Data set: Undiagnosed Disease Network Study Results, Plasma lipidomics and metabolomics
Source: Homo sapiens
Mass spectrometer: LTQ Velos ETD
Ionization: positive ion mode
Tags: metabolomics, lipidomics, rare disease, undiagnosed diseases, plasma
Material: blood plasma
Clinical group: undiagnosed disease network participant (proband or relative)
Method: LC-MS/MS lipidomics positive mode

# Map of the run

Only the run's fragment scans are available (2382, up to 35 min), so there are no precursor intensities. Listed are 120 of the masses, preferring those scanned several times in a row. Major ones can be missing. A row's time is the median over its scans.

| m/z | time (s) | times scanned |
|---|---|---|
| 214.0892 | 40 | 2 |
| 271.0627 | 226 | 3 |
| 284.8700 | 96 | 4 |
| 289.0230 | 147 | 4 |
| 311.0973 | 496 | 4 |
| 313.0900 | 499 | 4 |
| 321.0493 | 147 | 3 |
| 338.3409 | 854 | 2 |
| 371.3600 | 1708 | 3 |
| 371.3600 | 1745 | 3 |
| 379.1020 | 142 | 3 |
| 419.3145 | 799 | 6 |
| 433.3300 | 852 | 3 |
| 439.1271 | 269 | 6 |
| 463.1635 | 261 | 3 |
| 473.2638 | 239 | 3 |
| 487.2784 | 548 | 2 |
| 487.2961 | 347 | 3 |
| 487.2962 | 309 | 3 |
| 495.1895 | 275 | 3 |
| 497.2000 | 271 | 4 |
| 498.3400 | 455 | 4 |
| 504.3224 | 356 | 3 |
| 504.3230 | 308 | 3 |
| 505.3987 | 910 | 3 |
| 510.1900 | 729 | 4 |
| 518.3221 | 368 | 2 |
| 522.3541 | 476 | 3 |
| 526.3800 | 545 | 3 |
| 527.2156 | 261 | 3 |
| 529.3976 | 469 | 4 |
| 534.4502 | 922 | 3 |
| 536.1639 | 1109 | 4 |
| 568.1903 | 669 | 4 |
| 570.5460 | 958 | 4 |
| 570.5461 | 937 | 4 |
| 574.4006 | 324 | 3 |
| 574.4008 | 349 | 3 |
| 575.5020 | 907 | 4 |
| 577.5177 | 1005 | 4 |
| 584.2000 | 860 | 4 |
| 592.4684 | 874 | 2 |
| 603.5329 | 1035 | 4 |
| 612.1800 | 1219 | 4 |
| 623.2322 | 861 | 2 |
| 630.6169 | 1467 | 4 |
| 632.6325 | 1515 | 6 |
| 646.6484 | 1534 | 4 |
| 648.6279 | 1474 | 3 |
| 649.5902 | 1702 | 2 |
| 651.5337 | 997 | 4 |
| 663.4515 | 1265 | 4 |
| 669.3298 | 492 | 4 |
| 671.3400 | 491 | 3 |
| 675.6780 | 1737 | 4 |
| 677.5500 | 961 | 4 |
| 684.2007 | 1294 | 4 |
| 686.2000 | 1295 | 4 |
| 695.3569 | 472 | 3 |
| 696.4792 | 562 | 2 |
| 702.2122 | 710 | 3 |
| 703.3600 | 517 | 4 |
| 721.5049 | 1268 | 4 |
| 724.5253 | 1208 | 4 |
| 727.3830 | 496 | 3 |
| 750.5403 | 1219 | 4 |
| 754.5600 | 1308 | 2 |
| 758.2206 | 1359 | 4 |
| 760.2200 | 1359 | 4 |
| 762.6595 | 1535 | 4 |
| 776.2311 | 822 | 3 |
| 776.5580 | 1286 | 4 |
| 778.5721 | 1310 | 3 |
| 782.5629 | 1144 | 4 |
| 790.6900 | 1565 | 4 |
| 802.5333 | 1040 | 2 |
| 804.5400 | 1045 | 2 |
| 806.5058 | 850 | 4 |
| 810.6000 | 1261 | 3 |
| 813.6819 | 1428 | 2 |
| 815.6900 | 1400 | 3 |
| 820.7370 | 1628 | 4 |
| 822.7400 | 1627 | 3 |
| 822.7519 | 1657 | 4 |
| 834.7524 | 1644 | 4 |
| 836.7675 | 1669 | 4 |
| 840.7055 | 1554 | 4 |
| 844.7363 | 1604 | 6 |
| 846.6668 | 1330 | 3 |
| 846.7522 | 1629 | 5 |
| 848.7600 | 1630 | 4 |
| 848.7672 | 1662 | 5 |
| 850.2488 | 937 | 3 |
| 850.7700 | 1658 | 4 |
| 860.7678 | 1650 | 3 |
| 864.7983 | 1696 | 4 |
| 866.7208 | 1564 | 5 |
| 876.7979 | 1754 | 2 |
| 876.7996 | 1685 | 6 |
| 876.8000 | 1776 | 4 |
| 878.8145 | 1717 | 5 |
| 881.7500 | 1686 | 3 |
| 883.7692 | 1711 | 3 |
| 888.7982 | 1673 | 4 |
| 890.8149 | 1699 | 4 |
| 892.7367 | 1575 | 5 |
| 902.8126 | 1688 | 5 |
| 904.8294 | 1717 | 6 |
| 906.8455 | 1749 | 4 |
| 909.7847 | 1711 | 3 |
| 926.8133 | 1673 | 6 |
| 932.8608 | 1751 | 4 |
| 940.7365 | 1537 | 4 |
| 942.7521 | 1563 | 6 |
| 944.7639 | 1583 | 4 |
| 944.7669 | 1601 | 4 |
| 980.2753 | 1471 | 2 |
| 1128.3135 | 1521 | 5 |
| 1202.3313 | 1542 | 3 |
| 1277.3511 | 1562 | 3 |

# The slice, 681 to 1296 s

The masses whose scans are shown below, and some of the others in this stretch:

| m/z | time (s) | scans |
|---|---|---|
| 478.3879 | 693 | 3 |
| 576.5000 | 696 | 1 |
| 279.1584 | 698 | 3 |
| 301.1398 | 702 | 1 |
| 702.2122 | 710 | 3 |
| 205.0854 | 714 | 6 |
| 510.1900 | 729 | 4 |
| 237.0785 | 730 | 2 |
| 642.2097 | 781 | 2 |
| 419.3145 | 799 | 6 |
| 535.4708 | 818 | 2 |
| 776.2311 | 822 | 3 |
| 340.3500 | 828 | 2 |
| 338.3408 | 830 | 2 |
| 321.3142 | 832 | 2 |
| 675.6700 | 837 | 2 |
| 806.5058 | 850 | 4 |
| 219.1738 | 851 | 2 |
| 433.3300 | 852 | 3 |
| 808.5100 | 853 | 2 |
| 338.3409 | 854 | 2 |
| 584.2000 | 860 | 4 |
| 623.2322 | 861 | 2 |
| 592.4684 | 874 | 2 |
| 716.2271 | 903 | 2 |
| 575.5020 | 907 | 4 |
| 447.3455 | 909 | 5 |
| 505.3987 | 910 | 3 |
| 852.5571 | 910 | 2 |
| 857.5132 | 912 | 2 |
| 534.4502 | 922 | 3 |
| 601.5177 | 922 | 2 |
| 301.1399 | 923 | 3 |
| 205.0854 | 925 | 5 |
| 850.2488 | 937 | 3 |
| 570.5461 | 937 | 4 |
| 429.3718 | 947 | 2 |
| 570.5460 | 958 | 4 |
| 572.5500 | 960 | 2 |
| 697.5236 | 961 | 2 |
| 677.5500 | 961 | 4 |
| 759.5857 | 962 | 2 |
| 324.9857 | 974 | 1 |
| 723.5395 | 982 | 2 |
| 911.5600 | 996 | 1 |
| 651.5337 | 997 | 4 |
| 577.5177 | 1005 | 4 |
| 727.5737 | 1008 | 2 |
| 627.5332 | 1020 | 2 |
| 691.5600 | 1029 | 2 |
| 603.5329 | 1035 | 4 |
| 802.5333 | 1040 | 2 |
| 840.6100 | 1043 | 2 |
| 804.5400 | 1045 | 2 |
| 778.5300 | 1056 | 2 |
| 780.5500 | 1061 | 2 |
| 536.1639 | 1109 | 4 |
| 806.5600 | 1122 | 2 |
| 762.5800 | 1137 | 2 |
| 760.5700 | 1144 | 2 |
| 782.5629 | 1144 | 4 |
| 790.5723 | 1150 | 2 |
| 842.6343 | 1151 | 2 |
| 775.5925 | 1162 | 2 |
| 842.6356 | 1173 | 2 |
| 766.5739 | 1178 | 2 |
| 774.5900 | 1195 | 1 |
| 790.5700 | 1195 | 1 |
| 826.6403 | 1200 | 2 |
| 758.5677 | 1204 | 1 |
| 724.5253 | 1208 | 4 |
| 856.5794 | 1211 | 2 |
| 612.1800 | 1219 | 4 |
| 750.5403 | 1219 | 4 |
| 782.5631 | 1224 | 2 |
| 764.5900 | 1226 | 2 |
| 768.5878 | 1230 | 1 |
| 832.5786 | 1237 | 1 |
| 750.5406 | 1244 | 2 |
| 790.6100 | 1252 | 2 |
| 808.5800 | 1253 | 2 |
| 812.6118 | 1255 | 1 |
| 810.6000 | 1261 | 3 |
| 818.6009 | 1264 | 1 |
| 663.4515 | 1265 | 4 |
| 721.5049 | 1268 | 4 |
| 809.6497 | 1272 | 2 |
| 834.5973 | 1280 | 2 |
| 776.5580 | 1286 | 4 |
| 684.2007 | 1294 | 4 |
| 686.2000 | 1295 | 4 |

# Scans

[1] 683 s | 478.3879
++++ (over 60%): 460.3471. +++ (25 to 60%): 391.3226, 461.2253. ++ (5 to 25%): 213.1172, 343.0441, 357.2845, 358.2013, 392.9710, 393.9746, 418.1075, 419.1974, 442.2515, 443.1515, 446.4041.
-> Best ion formula, uncertain: C29H52NO4+. This scan alone may not settle the call. Much of the strong signal is not assigned to this ion.

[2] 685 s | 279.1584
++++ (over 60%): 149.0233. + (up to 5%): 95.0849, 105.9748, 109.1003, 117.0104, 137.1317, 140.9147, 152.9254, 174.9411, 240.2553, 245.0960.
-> Tentatively Dibutyl phthalate, CCCCOC(=O)c1ccccc1C(=O)OCCCC or a related isomer (C16H22O4, [M+H]+). Class: Benzene and substituted derivatives.
Peak assignments: m/z 149.0233 C8H5O3+

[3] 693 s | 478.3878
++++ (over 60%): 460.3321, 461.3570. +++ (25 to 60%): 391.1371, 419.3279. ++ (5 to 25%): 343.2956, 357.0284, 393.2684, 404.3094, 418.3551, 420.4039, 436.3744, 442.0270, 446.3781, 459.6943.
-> Best ion formula, uncertain: C29H52NO4+. Much of the strong signal is not assigned to this ion.

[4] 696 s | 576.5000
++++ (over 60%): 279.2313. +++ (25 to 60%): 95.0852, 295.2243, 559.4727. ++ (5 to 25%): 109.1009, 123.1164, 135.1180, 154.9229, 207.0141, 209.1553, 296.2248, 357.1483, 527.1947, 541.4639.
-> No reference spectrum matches. Candidate ion formulas, none certain: C33H70NO4S+ 0.16. Losses from the precursor: H2O + NH3 to 541.4639. Small ions: 123.1164 C9H15+, 109.1009 C8H13+, 95.0852 C7H11+.

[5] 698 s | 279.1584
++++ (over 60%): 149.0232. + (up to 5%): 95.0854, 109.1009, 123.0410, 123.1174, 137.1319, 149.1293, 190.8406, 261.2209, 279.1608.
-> Tentatively Dibutyl phthalate, CCCCOC(=O)c1ccccc1C(=O)OCCCC or a related isomer (C16H22O4, [M+H]+). Class: Benzene and substituted derivatives.
Peak assignments: m/z 279.1608 C16H23O4+ (precursor); m/z 149.0232 C8H5O3+; m/z 109.1009 C8H13+; m/z 95.0854 C7H11+

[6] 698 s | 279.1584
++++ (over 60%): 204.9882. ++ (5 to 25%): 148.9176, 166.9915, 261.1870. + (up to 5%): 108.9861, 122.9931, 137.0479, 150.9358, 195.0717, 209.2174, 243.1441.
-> The ion is C16H23O4+. This scan alone may not settle the call. Much of the strong signal is not assigned to this ion.

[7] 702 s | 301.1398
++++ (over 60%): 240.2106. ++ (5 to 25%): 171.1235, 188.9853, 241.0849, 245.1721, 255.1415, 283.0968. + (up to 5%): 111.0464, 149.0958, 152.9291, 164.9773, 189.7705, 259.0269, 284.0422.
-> The ion is C16H22NaO4+. This scan alone may not settle the call.

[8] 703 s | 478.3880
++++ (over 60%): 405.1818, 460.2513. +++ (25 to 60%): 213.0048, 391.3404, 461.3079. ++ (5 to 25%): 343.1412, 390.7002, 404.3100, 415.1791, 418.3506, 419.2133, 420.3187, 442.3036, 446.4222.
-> Best ion formula, uncertain: C29H52NO4+. This scan alone may not settle the call. Much of the strong signal is not assigned to this ion.

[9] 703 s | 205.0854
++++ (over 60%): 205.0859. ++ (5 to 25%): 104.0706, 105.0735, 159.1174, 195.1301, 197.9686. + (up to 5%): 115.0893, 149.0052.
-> Best ion formula, uncertain: C12H13O3+. This scan alone may not settle the call.

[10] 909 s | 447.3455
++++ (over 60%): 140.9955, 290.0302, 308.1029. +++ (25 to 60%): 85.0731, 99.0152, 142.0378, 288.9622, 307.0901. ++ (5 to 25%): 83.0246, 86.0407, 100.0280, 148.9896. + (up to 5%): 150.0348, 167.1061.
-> Best ion formula, uncertain: C28H47O4+. This scan alone may not settle the call. Much of the strong signal is not assigned to this ion.

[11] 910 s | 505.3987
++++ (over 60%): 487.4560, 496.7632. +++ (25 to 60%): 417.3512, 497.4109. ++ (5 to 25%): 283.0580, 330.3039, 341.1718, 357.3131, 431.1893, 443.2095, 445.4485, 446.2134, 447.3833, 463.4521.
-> Best ion formula, uncertain: C30H53N2O4+. This scan alone may not settle the call. Much of the strong signal is not assigned to this ion.

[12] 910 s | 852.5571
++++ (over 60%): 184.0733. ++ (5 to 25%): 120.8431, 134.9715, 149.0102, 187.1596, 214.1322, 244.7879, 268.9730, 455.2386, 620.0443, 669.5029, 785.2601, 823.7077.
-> Best ion formula, uncertain: C43H83NO13P+. Another ion of the same compound would help confirm this.
Peak assignments: m/z 455.2386 C20H40O9P+; m/z 184.0733 C5H15NO4P+

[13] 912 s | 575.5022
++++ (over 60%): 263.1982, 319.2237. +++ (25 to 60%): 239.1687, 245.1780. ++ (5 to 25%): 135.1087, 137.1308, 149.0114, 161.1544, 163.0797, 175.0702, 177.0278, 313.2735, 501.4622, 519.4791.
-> Best ion formula, uncertain: C37H67O4+. This scan alone may not settle the call.

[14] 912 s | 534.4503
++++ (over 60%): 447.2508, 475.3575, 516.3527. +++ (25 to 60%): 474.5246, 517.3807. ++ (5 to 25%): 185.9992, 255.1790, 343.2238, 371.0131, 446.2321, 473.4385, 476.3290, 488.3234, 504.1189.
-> Best ion formula, uncertain: C33H60NO4+. This scan alone may not settle the call. Much of the strong signal is not assigned to this ion.

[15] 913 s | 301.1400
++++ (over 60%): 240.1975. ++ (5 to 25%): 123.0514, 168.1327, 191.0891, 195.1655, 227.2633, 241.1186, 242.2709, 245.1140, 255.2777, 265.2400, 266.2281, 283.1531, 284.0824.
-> The ion is C16H22NaO4+. Another ion of the same compound would help confirm this.

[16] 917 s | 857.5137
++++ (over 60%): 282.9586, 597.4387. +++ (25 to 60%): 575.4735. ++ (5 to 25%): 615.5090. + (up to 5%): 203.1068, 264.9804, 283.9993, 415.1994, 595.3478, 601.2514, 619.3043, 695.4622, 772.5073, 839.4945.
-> Best ion formula, uncertain: C43H79NaO13P+. This scan alone may not settle the call.
Peak assignments: m/z 597.4387 C36H63NaO3P+

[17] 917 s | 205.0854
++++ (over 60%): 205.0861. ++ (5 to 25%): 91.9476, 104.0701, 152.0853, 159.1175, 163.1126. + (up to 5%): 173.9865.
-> Best ion formula, uncertain: C12H13O3+. This scan alone may not settle the call.

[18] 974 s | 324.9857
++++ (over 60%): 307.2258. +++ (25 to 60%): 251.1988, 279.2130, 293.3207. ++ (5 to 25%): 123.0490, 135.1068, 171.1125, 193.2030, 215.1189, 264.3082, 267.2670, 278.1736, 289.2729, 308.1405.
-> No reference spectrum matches. Formula: undetermined.

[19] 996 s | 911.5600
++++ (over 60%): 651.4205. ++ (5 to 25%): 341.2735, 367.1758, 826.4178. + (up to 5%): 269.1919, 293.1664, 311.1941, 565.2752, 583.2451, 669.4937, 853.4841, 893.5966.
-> C49H84O13P+; most likely C49H83O13P as [M+H]+. No structure assigned. Class: Glycerophospholipids. This scan alone may not settle the call.
Peak assignments: m/z 651.4205 C33H64O10P+; m/z 367.1758 C19H27O7+

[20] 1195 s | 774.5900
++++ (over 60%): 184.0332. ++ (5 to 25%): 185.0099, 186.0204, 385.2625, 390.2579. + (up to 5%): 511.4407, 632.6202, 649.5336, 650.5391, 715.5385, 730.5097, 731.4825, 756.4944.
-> Best ion formula, uncertain: C43H83NO8P+. The selected precursor is its M+2 isotope peak.

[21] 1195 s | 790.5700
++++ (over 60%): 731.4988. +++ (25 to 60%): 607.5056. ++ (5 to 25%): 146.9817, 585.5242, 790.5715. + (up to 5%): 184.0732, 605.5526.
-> C44H82NNaO7P+; most likely C44H82NO7P as [M+Na]+. No structure assigned.
Peak assignments: m/z 790.5715 C44H82NNaO7P+ (precursor); m/z 731.4988 C41H73NaO7P+; m/z 585.5242 C39H69O3+; m/z 146.9817 C2H5NaO4P+

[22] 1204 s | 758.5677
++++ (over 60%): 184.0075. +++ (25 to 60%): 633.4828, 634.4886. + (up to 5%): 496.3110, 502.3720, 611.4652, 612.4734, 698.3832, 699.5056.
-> Best ion formula, uncertain: C42H81NO8P+. This scan alone may not settle the call.
Peak assignments: m/z 633.4828 C35H70O7P+

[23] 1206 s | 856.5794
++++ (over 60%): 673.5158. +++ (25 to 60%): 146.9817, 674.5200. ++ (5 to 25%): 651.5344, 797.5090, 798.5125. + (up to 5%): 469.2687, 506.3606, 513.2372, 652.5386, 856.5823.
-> A weak lead: PC 40:6, C48H84NO8P, [M+Na]+.
Peak assignments: m/z 856.5823 C48H84NNaO8P+ (precursor); m/z 797.5090 C45H75NaO8P+; m/z 651.5344 C43H71O4+; m/z 513.2372 C27H39NaO6P+; m/z 146.9817 C2H5NaO4P+

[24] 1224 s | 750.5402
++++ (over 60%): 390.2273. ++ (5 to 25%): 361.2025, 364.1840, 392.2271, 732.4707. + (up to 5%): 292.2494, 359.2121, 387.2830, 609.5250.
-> Best ion formula, uncertain: C43H77NO7P+. This scan alone may not settle the call.

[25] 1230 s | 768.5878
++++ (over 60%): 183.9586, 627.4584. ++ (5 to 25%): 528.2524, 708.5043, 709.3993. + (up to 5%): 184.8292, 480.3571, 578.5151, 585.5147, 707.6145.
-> Best ion formula, uncertain: C44H83NO7P+. Much of the strong signal is not assigned to this ion.

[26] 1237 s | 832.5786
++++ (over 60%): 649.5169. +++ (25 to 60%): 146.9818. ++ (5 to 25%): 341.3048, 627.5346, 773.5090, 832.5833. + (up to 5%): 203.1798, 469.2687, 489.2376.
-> A weak lead: PC 38:4, C46H84NO8P, [M+Na]+.
Peak assignments: m/z 832.5833 C46H84NNaO8P+ (precursor); m/z 773.5090 C43H75NaO8P+; m/z 627.5346 C41H71O4+; m/z 489.2376 C25H39NaO6P+; m/z 341.3048 C21H41O3+; m/z 146.9818 C2H5NaO4P+

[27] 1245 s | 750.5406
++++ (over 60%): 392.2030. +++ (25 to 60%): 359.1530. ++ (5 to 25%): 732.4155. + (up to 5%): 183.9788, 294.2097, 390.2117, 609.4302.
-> The ion is C43H77NO7P+. This scan alone may not settle the call.

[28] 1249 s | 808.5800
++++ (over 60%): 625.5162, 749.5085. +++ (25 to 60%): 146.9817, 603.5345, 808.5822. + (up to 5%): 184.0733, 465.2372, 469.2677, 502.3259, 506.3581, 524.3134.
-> Best ion formula, uncertain: C44H84NNaO8P+. Class: Glycerophospholipids.
Peak assignments: m/z 808.5822 C44H84NNaO8P+ (precursor); m/z 749.5085 C41H75NaO8P+; m/z 603.5345 C39H71O4+; m/z 146.9817 C2H5NaO4P+

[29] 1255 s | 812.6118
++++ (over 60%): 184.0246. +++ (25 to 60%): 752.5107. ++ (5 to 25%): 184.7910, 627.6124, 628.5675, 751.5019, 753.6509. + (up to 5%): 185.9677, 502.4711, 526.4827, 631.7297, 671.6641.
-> C46H87NO8P+; most likely C46H86NO8P as [M+H]+. No structure assigned. Class: Glycerophospholipids. This scan alone may not settle the call.
Peak assignments: m/z 628.5675 C41H74NO3+; m/z 184.0246 C7H6NO5+

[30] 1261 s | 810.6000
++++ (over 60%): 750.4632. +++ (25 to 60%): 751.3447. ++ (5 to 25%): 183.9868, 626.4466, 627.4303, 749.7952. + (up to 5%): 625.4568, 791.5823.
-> Best ion formula, uncertain: C46H85NO8P+. This scan alone may not settle the call. Much of the strong signal is not assigned to this ion.

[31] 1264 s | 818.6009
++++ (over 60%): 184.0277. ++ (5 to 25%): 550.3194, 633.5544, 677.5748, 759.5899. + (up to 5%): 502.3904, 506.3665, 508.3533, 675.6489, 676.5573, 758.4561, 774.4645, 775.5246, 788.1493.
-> A weak lead: PC O-40:7, C48H84NO7P, [M+H]+. This scan alone may not settle the call.
Peak assignments: m/z 759.5899 C46H82NO5P+•; m/z 184.0277 C8H9O3P+•

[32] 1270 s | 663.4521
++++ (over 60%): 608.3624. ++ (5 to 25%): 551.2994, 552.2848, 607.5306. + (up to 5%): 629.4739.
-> The ion is C42H64O4P+. This scan alone may not settle the call. Much of the strong signal is not assigned to this ion.

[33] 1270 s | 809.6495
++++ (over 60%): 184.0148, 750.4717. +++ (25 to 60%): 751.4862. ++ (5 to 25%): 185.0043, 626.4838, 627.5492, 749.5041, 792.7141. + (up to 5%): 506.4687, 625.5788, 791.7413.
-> Best ion formula, uncertain: C47H90N2O6P+. This scan alone may not settle the call.

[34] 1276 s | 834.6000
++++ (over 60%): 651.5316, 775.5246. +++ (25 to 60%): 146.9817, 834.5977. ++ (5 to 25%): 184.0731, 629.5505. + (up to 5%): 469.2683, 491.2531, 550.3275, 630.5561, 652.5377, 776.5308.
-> Best ion formula, uncertain: C46H86NNaO8P+.
Peak assignments: m/z 834.5977 C46H86NNaO8P+ (precursor); m/z 775.5246 C43H77NaO8P+; m/z 629.5505 C41H73O4+; m/z 146.9817 C2H5NaO4P+

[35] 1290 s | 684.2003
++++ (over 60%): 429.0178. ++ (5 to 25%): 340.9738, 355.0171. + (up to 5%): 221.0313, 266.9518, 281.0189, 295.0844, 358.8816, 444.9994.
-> Likely siloxane background ion. This scan alone may not settle the call.

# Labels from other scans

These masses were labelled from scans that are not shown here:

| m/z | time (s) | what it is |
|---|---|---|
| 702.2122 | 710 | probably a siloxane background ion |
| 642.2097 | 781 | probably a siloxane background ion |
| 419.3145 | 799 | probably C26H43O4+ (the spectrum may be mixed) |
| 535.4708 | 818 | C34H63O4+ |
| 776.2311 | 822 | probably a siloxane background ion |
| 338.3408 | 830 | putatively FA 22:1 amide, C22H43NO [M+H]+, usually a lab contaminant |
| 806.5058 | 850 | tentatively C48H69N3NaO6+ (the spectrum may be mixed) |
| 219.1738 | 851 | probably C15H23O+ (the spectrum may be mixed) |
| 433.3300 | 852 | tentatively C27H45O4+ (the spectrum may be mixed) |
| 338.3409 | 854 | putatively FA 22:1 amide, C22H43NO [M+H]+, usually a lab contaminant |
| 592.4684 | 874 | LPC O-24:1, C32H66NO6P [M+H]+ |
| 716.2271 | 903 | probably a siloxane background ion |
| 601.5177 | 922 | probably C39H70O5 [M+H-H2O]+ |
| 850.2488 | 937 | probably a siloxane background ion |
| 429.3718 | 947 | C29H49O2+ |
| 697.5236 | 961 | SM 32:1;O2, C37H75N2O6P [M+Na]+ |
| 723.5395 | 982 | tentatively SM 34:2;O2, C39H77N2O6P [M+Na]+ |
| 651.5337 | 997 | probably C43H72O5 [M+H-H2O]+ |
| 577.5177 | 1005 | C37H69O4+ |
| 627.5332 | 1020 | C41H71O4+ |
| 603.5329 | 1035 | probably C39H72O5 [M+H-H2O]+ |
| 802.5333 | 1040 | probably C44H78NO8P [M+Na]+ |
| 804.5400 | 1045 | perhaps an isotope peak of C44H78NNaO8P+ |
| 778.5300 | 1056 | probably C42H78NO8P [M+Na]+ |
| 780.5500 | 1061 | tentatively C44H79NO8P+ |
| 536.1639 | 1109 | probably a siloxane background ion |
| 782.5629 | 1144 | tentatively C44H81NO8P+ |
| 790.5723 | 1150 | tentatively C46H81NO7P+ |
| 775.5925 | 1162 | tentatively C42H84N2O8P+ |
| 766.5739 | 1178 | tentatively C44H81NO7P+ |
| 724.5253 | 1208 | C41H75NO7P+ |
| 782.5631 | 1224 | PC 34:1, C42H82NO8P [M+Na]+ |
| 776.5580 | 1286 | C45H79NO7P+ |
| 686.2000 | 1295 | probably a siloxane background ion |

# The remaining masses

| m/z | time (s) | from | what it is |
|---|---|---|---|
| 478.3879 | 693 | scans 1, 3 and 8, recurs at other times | tentatively C29H52NO4+ (the spectrum may be mixed) (perhaps background, or a peak's tail) |
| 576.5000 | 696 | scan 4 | unknown |
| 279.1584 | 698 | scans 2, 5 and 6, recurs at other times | tentatively Dibutyl phthalate or an isomer, C16H22O4 [M+H]+, usually a lab contaminant (perhaps background, or a peak's tail) |
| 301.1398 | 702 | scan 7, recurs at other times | probably C16H22NaO4+ (perhaps background, or a peak's tail) |
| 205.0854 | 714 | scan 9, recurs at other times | tentatively C12H13O3+ (perhaps background, or a peak's tail) |
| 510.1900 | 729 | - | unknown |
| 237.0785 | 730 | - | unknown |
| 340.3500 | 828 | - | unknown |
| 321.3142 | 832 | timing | probably [M+H-NH3]+ of the molecule that gives 338.3408 (putatively FA 22:1 amide), usually a lab contaminant |
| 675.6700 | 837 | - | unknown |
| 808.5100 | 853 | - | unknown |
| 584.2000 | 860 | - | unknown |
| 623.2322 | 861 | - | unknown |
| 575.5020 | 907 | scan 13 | tentatively C37H67O4+ |
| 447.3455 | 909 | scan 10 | tentatively C28H47O4+ (the spectrum may be mixed) |
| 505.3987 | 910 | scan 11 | tentatively C30H53N2O4+ (the spectrum may be mixed) |
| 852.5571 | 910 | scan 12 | tentatively C43H83NO13P+ |
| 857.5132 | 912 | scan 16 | tentatively C43H79NaO13P+ |
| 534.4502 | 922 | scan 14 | tentatively C33H60NO4+ (the spectrum may be mixed) |
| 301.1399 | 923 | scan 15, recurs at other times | probably C16H22NaO4+ (perhaps background, or a peak's tail) |
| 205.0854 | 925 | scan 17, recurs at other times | tentatively C12H13O3+ (perhaps background, or a peak's tail) |
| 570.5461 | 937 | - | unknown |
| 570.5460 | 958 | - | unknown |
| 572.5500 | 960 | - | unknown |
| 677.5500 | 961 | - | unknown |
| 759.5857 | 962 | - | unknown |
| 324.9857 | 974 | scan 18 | unknown |
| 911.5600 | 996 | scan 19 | probably C49H83O13P [M+H]+ |
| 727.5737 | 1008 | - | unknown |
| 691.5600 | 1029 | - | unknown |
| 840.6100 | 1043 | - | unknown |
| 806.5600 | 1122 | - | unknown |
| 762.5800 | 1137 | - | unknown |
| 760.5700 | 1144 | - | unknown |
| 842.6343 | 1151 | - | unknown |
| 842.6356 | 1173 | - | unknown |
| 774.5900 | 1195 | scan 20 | perhaps an isotope peak of C43H83NO8P+ |
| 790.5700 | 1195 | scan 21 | probably C44H82NO7P [M+Na]+ |
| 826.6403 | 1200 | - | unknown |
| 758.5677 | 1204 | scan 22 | tentatively C42H81NO8P+ |
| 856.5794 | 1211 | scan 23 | tentatively PC 40:6, C48H84NO8P [M+Na]+ |
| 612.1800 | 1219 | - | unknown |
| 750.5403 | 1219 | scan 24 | tentatively C43H77NO7P+ |
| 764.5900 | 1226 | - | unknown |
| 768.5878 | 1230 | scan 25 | tentatively C44H83NO7P+ (the spectrum may be mixed) |
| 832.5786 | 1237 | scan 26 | tentatively PC 38:4, C46H84NO8P [M+Na]+ |
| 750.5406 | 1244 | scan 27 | probably C43H77NO7P+ |
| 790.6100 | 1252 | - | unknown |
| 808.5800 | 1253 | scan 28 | tentatively C44H84NNaO8P+ |
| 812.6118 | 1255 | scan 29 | probably C46H86NO8P [M+H]+ |
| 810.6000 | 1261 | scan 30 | tentatively C46H85NO8P+ (the spectrum may be mixed) |
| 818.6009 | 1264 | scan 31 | tentatively PC O-40:7, C48H84NO7P [M+H]+ |
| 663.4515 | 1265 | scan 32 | probably C42H64O4P+ (the spectrum may be mixed) |
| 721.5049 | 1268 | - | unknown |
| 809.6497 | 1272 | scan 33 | tentatively C47H90N2O6P+ |
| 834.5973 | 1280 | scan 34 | tentatively C46H86NNaO8P+ |
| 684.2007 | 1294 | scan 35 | probably a siloxane background ion |

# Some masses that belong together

- At 830 s, 2 masses probably come from one molecule, putatively FA 22:1 amide (C22H43NO), usually a lab contaminant: 338.3408 [M+H]+ and 321.3142 [M+H-NH3]+.